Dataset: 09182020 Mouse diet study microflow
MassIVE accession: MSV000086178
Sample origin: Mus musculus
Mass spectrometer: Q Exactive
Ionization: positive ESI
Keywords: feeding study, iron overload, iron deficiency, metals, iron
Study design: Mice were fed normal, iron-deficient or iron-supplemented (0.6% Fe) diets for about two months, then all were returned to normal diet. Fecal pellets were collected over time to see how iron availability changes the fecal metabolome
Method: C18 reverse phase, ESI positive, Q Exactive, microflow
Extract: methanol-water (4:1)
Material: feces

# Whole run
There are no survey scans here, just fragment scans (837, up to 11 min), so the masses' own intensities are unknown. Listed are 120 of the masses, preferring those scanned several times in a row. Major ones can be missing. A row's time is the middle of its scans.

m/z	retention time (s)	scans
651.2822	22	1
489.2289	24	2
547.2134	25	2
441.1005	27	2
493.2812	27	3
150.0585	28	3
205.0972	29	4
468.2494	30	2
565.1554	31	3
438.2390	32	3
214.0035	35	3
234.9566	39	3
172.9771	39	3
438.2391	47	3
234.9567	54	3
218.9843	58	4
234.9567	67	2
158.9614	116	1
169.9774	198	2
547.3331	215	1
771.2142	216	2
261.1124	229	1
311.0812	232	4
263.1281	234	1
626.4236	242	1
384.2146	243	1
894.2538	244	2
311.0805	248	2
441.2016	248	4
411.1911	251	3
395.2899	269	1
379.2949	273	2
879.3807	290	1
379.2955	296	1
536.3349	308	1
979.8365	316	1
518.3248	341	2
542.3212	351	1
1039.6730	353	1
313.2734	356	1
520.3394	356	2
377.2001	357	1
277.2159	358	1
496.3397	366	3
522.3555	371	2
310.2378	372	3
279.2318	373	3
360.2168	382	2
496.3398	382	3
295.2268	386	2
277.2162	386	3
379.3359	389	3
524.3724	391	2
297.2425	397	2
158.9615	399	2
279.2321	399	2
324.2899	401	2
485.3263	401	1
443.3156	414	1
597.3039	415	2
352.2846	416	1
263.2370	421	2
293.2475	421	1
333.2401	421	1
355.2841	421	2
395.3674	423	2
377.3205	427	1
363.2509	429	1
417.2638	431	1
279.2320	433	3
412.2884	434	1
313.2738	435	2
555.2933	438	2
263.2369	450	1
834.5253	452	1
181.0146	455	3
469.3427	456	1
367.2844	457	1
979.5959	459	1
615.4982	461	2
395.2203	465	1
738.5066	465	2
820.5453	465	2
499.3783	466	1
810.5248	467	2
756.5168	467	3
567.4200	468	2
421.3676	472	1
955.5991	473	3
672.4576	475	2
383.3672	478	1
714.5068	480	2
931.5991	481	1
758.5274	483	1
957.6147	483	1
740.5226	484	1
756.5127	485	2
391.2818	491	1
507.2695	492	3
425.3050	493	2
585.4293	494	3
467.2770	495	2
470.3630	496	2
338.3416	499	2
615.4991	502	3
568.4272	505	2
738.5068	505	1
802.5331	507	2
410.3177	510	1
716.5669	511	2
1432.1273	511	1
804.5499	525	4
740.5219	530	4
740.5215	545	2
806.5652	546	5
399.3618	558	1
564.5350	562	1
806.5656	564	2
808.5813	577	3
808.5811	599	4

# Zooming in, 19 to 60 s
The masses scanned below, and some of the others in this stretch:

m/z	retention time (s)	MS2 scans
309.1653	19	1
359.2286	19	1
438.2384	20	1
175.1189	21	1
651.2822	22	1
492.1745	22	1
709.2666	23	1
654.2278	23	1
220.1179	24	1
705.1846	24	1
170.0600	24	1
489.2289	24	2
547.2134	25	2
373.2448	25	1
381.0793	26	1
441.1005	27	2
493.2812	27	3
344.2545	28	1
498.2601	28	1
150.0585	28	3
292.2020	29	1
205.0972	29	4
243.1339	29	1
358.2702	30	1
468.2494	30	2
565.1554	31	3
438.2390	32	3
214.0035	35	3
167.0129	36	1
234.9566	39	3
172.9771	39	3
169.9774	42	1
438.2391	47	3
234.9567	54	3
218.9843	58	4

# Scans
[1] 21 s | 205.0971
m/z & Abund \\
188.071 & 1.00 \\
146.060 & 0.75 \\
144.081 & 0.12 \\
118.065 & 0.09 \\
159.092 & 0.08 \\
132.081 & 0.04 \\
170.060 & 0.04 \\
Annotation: Level 2: Tryptophan | C11H12N2O2 | [M+H]+ | NC(Cc1c[nH]c2ccccc12)C(=O)O Alternative with the same formula: O=C(O)CNCc1c[nH]c2ccccc12.
Peak formulas, by exact mass:
  118.065 C8H8N+
  132.081 C9H10N+
  144.081 C10H10N+
  146.060 C9H8NO+
  159.092 C10H11N2+
  170.060 C11H8NO+
  188.071 C11H10NO2+

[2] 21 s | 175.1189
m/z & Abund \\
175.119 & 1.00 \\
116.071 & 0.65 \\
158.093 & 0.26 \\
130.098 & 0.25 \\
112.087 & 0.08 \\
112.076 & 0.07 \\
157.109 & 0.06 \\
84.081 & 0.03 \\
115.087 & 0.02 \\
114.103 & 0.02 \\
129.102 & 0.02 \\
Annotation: [M+H]+ of C6H14N4O2, probably Arginine, NC(N)=NCCCC(N)C(=O)O.
Chance of each structure for C6H14N4O2 [M+H]+:
  Arginine, NC(N)=NCCCC(N)C(=O)O: 0.88
  not listed: 0.12
Peak formulas, by exact mass:
  84.081 C5H10N+
  112.087 C5H10N3+
  116.071 C5H10NO2+ (*CCCC(N)C(=O)O)
  130.098 C5H12N3O+
  157.109 C6H13N4O+
  158.093 C6H12N3O2+
  175.119 C6H15N4O2+ precursor

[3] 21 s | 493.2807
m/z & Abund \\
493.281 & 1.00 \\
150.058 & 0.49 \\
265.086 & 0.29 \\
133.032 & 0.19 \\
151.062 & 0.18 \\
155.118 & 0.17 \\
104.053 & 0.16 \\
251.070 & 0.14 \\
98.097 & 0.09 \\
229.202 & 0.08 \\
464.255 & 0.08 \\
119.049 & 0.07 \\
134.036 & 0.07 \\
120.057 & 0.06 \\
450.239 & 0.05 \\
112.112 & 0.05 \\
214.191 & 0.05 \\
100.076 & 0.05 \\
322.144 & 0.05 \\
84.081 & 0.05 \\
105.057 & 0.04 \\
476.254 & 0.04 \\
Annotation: C28H37N4O4+; most likely C28H36N4O4 as [M+H]+. No structure assigned. A better scan would help confirm this.
Chance of each structure for C28H36N4O4 [M+H]+:
  O=C1C2c3cc(ccc3OC2c2ccc(O)cc2)C2CC(O)=NCCCN1CCCCNCCCN2: 0.28
  O=C1CC2NCCCNCCCCN(CCCN1)C(=O)C=Cc1ccc(O)c(c1)Oc1ccc2cc1: 0.10
  O=C1CC2NCCCNCCCCN(CCCN1)C(=O)C1c3c(cccc32)OC1c1ccc(O)cc1: 0.09
  O=C1CC2NCCCCNCCCN(CCCN1)C(=O)C1c3cc2ccc3OC1c1ccc(O)cc1: 0.05
  not listed: 0.48
Peak formulas, by exact mass:
  84.081 C5H10N+
  98.097 C6H12N+
  100.076 C5H10NO+
  112.112 C7H14N+
  119.049 C8H7O+
  120.057 C8H8O+•
  155.118 C8H15N2O+
  214.191 C11H24N3O+
  229.202 C11H25N4O+
  251.070 C16H11O3+
  265.086 C17H13O3+
  322.144 C20H20NO3+
  450.239 C26H32N3O4+
  464.255 C27H34N3O4+
  476.254 C28H34N3O4+
  493.281 C28H37N4O4+ precursor

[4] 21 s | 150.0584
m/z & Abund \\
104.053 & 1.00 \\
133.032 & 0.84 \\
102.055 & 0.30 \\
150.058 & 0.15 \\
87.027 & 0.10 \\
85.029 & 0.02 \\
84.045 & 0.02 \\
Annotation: Composition C5H12NO2S+; not identified further.
Peak formulas, by exact mass:
  87.027 C4H7S+
  102.055 C4H8NO2+
  104.053 C4H10NS+
  133.032 C5H9O2S+
  150.058 C5H12NO2S+ precursor

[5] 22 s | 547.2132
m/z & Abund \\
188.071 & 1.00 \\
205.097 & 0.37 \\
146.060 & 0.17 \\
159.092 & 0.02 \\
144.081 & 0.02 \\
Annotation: Ranked ion formulas (unconfirmed): C23H35N2O13+ 0.70. If C23H35N2O13+: assigned product ions: 205.097 C11H13N2O2+, 188.071 C11H10NO2+, 146.060 C9H8NO+. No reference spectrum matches.

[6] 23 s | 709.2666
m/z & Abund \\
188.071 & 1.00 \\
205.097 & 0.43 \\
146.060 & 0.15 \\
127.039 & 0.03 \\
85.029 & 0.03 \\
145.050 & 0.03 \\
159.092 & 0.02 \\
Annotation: Ranked ion formulas (unconfirmed): C29H45N2O18+ 0.32. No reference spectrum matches.

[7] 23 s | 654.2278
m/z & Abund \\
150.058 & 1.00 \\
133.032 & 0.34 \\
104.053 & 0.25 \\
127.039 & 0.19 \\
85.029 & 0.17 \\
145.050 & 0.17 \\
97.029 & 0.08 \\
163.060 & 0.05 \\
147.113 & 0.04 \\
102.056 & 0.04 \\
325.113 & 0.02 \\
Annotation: By mass alone: 127.039 C6H7O3+, 97.029 C5H5O2+, 85.029 C4H5O2+. No formula scored well. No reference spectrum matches.

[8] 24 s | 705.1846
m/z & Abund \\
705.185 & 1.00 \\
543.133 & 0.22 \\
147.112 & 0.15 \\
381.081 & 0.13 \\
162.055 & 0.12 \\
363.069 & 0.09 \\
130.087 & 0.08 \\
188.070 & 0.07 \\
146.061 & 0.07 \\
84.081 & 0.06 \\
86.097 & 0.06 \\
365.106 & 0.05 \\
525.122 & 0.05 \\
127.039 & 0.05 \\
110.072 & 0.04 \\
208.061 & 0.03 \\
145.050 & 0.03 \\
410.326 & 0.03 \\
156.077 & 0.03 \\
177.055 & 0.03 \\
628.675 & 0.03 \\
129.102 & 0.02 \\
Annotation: Precursor loses C6H10O5 to 543.133, C6H12O6 to 525.122, C12H20O10 to 381.081. By mass alone: 156.077 C6H10N3O2+, 130.087 C6H12NO2+, 129.102 C6H13N2O+, 127.039 C6H7O3+, 110.072 C5H8N3+, 86.097 C5H12N+, 84.081 C5H10N+. Often a marker: 110.072 (histidine immonium), 86.097 (leucine or isoleucine immonium), 84.081 (lysine or pipecolate immonium); isomers are possible. No formula scored well. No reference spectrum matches.

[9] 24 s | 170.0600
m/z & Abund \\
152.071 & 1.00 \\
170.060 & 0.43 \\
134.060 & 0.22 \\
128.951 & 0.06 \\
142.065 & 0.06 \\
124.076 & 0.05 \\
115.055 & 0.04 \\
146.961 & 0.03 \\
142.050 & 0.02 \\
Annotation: Composition C11H8NO+; not identified further. Another ion of the same compound would help confirm this. Some main peaks are unassigned, so the spectrum may be mixed.

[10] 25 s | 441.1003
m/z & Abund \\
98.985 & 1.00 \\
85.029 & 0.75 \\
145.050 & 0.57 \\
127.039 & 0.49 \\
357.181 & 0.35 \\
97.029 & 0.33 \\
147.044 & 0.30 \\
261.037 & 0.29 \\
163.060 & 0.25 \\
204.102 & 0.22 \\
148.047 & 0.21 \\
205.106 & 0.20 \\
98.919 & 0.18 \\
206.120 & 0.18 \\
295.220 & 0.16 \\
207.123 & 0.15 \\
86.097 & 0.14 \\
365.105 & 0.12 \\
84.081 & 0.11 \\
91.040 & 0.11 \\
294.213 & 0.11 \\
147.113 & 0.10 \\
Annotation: Precursor loses C6H12O6 to 261.037. By mass alone: 147.113 C6H15N2O2+, 127.039 C6H7O3+, 97.029 C5H5O2+, 91.040 C3H7O3+, 86.097 C5H12N+, 85.029 C4H5O2+, 84.081 C5H10N+. No formula scored well. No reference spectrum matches.

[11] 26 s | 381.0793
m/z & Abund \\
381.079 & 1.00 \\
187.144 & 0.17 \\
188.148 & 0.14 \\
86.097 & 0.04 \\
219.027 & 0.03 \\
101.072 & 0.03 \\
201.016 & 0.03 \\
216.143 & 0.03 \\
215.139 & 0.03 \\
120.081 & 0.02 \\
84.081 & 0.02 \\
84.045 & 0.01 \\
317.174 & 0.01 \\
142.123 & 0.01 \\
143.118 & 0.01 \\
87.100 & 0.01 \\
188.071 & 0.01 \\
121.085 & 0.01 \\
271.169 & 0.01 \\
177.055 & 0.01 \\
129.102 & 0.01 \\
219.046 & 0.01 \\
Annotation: Precursor loses C6H10O5 to 219.027, C6H12O6 to 201.016. By mass alone: 142.123 C8H16NO+, 120.081 C8H10N+, 101.072 C4H9N2O+, 86.097 C5H12N+, 84.081 C5H10N+, 84.045 C4H6NO+. Often a marker: 86.097 (leucine or isoleucine immonium); isomers are possible. No formula scored well. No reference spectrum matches.

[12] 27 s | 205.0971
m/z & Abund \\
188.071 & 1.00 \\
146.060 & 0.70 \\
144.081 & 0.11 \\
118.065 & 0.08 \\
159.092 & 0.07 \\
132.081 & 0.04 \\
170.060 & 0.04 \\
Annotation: Putatively Tryptophan (C11H12N2O2, [M+H]+): c1ccc2[nH]cc(CC(N)C(=O)O)c2c1 The isomer O=C(O)CNCc1c[nH]c2ccccc12 fits about as well.
Peak formulas, by exact mass:
  118.065 C8H8N+
  132.081 C9H10N+
  144.081 C10H10N+
  146.060 C9H8NO+
  159.092 C10H11N2+
  170.060 C11H8NO+
  188.071 C11H10NO2+

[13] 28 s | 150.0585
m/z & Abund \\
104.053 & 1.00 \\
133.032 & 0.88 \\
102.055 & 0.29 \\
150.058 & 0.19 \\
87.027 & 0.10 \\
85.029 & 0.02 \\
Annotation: Composition C5H12NO2S+; not identified further. Likely class: Carboxylic acids and derivatives.
Peak formulas, by exact mass:
  87.027 C4H7S+
  102.055 C4H8NO2+
  104.053 C4H10NS+
  133.032 C5H9O2S+
  150.058 C5H12NO2S+ precursor

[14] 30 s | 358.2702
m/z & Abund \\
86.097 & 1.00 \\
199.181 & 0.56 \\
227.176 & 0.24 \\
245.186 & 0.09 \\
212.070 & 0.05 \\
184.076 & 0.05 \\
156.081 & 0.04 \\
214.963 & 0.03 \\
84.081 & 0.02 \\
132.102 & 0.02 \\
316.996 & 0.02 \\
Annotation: C18H36N3O4+; most likely C18H35N3O4 as [M+H]+. No structure assigned.
Chance of each structure for C18H35N3O4 [M+H]+:
  Leu-leu-leu, CC(C)CC(N)C(=O)NC(CC(C)C)C(=O)NC(CC(C)C)C(=O)O: 0.15
  Ile-Ile-Ile, CCC(C)C(N)C(=O)NC(C(=O)NC(C(=O)O)C(C)CC)C(C)CC: 0.04
  not listed: 0.81
Peak formulas, by exact mass:
  86.097 C5H12N+
  184.076 C12H10NO+
  199.181 C11H23N2O+
  227.176 C12H23N2O2+
  245.186 C12H25N2O3+

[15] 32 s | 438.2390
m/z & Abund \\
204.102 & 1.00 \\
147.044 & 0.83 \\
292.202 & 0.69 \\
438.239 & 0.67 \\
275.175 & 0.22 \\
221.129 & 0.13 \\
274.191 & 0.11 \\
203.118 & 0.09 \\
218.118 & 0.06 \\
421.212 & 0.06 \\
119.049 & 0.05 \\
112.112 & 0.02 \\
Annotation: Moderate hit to Dicoumaroyl Spermidine, O=C(C=Cc1ccc(O)cc1)NCCCCNCCCNC(=O)C=Cc1ccc(O)cc1; C25H31N3O4 as [M+H]+. The formula is firmer than the structure.
Peak formulas, by exact mass:
  119.049 C8H7O+
  147.044 C9H7O2+
  203.118 C12H15N2O+
  204.102 C12H14NO2+
  221.129 C12H17N2O2+
  274.191 C16H24N3O+
  275.175 C16H23N2O2+
  292.202 C16H26N3O2+
  421.212 C25H29N2O4+
  438.239 C25H32N3O4+ precursor

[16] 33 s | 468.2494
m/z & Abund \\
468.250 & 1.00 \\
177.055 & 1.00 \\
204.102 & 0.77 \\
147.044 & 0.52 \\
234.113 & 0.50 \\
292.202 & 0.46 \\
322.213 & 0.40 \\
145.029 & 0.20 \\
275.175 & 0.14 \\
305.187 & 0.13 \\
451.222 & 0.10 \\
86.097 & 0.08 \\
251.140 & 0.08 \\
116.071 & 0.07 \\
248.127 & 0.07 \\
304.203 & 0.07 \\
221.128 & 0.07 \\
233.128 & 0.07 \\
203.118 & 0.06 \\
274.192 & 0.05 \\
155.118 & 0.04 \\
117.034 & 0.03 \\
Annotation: Composition C26H34N3O5+; not identified further.
Peak formulas, by exact mass:
  86.097 C5H12N+
  116.071 C5H10NO2+
  145.029 C9H5O2+
  147.044 C9H7O2+
  177.055 C10H9O3+
  203.118 C12H15N2O+
  204.102 C12H14NO2+
  221.128 C12H17N2O2+
  234.113 C13H16NO3+
  251.140 C13H19N2O3+
  274.192 C16H24N3O+
  275.175 C16H23N2O2+
  292.202 C16H26N3O2+
  304.203 C17H26N3O2+
  305.187 C17H25N2O3+
  322.213 C17H28N3O3+
  468.250 C26H34N3O5+ precursor

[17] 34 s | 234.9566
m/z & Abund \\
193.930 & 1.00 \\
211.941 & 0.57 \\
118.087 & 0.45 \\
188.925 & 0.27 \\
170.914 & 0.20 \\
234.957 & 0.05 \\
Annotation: Likely inorganic or metal-containing ion.

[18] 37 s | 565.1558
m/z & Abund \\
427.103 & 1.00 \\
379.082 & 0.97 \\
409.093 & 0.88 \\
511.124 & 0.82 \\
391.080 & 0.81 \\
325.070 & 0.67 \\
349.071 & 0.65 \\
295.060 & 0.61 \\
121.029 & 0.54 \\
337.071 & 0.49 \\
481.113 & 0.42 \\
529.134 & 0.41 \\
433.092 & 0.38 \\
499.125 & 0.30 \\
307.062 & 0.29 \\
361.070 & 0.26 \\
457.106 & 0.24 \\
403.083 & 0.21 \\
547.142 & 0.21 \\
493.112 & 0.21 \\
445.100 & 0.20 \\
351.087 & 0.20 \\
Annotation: [M+H]+, C26H28O14, O=c1cc(-c2ccc(O)cc2)oc2c(C3OC(CO)C(O)C(O)C3O)c(O)c(C3OCC(O)C(O)C3O)c(O)c12, Isoschaftoside [level 2] The spectrum does not separate it from Schaftoside (O=c1cc(-c2ccc(O)cc2)oc2c(C3OCC(O)C(O)C3O)c(O)c(C3OC(CO)C(O)C(O)C3O)c(O)c12).
Peak formulas, by exact mass:
  121.029 C7H5O2+
  295.060 C17H11O5+
  307.062 C18H11O5+
  337.071 C19H13O6+
  351.087 C20H15O6+
  403.083 C23H15O7+
  427.103 C22H19O9+
  433.092 C24H17O8+
  481.113 C25H21O10+
  499.125 C25H23O11+
  511.124 C26H23O11+

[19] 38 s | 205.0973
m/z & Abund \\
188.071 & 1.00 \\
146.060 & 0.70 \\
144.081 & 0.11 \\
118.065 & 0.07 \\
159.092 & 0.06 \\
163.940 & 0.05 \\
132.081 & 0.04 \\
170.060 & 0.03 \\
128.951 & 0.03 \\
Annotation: Tryptophan, C11H12N2O2, [M+H]+, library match (level 2). SMILES NC(Cc1c[nH]c2ccccc12)C(=O)O The spectrum does not separate it from O=C(O)CNCc1c[nH]c2ccccc12.
Peak formulas, by exact mass:
  118.065 C8H8N+
  132.081 C9H10N+
  144.081 C10H10N+
  146.060 C9H8NO+
  159.092 C10H11N2+
  170.060 C11H8NO+
  188.071 C11H10NO2+

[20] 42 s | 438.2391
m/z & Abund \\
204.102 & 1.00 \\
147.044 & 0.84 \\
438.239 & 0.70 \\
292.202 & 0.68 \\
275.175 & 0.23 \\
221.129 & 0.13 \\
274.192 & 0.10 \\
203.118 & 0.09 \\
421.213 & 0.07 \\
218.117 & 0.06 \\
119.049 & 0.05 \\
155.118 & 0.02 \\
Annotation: [M+H]+ of C25H31N3O4. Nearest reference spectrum Dicoumaroyl Spermidine, O=C(C=Cc1ccc(O)cc1)NCCCCNCCCNC(=O)C=Cc1ccc(O)cc1; the fit is partial, so an isomer is as likely.
Peak formulas, by exact mass:
  119.049 C8H7O+
  147.044 C9H7O2+
  203.118 C12H15N2O+
  204.102 C12H14NO2+
  221.129 C12H17N2O2+
  274.192 C16H24N3O+
  275.175 C16H23N2O2+
  292.202 C16H26N3O2+
  421.213 C25H29N2O4+
  438.239 C25H32N3O4+ precursor

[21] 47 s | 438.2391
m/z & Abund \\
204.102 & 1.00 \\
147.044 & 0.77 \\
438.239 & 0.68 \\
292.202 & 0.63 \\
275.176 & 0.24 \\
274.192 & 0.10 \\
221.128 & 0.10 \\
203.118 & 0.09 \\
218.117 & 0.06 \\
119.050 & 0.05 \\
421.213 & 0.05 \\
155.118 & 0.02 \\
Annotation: C25H31N3O4, [M+H]+: Dicoumaroyl Spermidine or an isomer (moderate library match). O=C(C=Cc1ccc(O)cc1)NCCCCNCCCNC(=O)C=Cc1ccc(O)cc1.
Peak formulas, by exact mass:
  119.050 C8H7O+
  147.044 C9H7O2+
  203.118 C12H15N2O+
  204.102 C12H14NO2+
  221.128 C12H17N2O2+
  274.192 C16H24N3O+
  275.176 C16H23N2O2+
  292.202 C16H26N3O2+
  421.213 C25H29N2O4+
  438.239 C25H32N3O4+ precursor

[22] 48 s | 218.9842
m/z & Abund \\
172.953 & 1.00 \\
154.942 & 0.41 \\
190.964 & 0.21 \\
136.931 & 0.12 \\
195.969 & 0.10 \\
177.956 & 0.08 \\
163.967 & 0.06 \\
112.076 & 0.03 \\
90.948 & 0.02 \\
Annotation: Likely inorganic or metal-containing ion.

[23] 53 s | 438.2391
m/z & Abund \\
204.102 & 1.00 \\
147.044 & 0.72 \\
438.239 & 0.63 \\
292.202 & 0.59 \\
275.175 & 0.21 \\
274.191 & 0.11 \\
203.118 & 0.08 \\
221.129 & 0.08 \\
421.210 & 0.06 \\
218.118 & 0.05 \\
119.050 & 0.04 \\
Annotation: Formula C25H31N3O4, ion [M+H]+. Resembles Dicoumaroyl Spermidine (c1cc(O)ccc1C=CC(=O)NCCCCNCCCNC(=O)C=Cc1ccc(O)cc1) but not peak for peak; possibly an isomer.
Peak formulas, by exact mass:
  119.050 C8H7O+
  147.044 C9H7O2+
  203.118 C12H15N2O+
  204.102 C12H14NO2+
  221.129 C12H17N2O2+
  274.191 C16H24N3O+
  275.175 C16H23N2O2+
  292.202 C16H26N3O2+
  438.239 C25H32N3O4+ precursor

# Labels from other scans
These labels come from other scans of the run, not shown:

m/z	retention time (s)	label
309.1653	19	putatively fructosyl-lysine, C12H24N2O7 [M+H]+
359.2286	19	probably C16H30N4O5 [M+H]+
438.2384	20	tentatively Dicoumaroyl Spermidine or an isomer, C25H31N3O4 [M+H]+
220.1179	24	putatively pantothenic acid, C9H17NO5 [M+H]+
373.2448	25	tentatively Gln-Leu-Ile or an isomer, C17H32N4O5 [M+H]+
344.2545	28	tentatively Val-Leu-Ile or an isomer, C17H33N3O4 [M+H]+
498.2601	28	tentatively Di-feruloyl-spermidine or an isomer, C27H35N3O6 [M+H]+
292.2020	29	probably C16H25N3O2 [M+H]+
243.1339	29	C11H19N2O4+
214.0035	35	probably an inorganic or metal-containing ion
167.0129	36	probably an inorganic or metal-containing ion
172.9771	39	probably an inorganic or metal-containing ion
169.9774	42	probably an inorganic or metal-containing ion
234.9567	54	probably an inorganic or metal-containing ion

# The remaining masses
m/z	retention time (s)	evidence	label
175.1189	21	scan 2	likely Arginine, C6H14N4O2 [M+H]+
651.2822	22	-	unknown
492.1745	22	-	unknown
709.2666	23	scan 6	unknown
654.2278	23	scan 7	unknown
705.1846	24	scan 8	unknown
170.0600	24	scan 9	probably C11H8NO+ (the spectrum may be mixed)
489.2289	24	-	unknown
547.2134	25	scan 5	unknown
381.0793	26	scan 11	unknown
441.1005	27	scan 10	unknown
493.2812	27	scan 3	probably C28H36N4O4 [M+H]+
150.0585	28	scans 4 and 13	C5H12NO2S+
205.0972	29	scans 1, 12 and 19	putatively Tryptophan or an isomer, C11H12N2O2 [M+H]+
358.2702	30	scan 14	probably C18H35N3O4 [M+H]+
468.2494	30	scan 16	C26H34N3O5+
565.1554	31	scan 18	putatively Isoschaftoside or an isomer, C26H28O14 [M+H]+
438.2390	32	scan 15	tentatively Dicoumaroyl Spermidine or an isomer, C25H31N3O4 [M+H]+
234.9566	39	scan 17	probably an inorganic or metal-containing ion
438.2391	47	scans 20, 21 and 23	tentatively Dicoumaroyl Spermidine or an isomer, C25H31N3O4 [M+H]+
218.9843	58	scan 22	probably an inorganic or metal-containing ion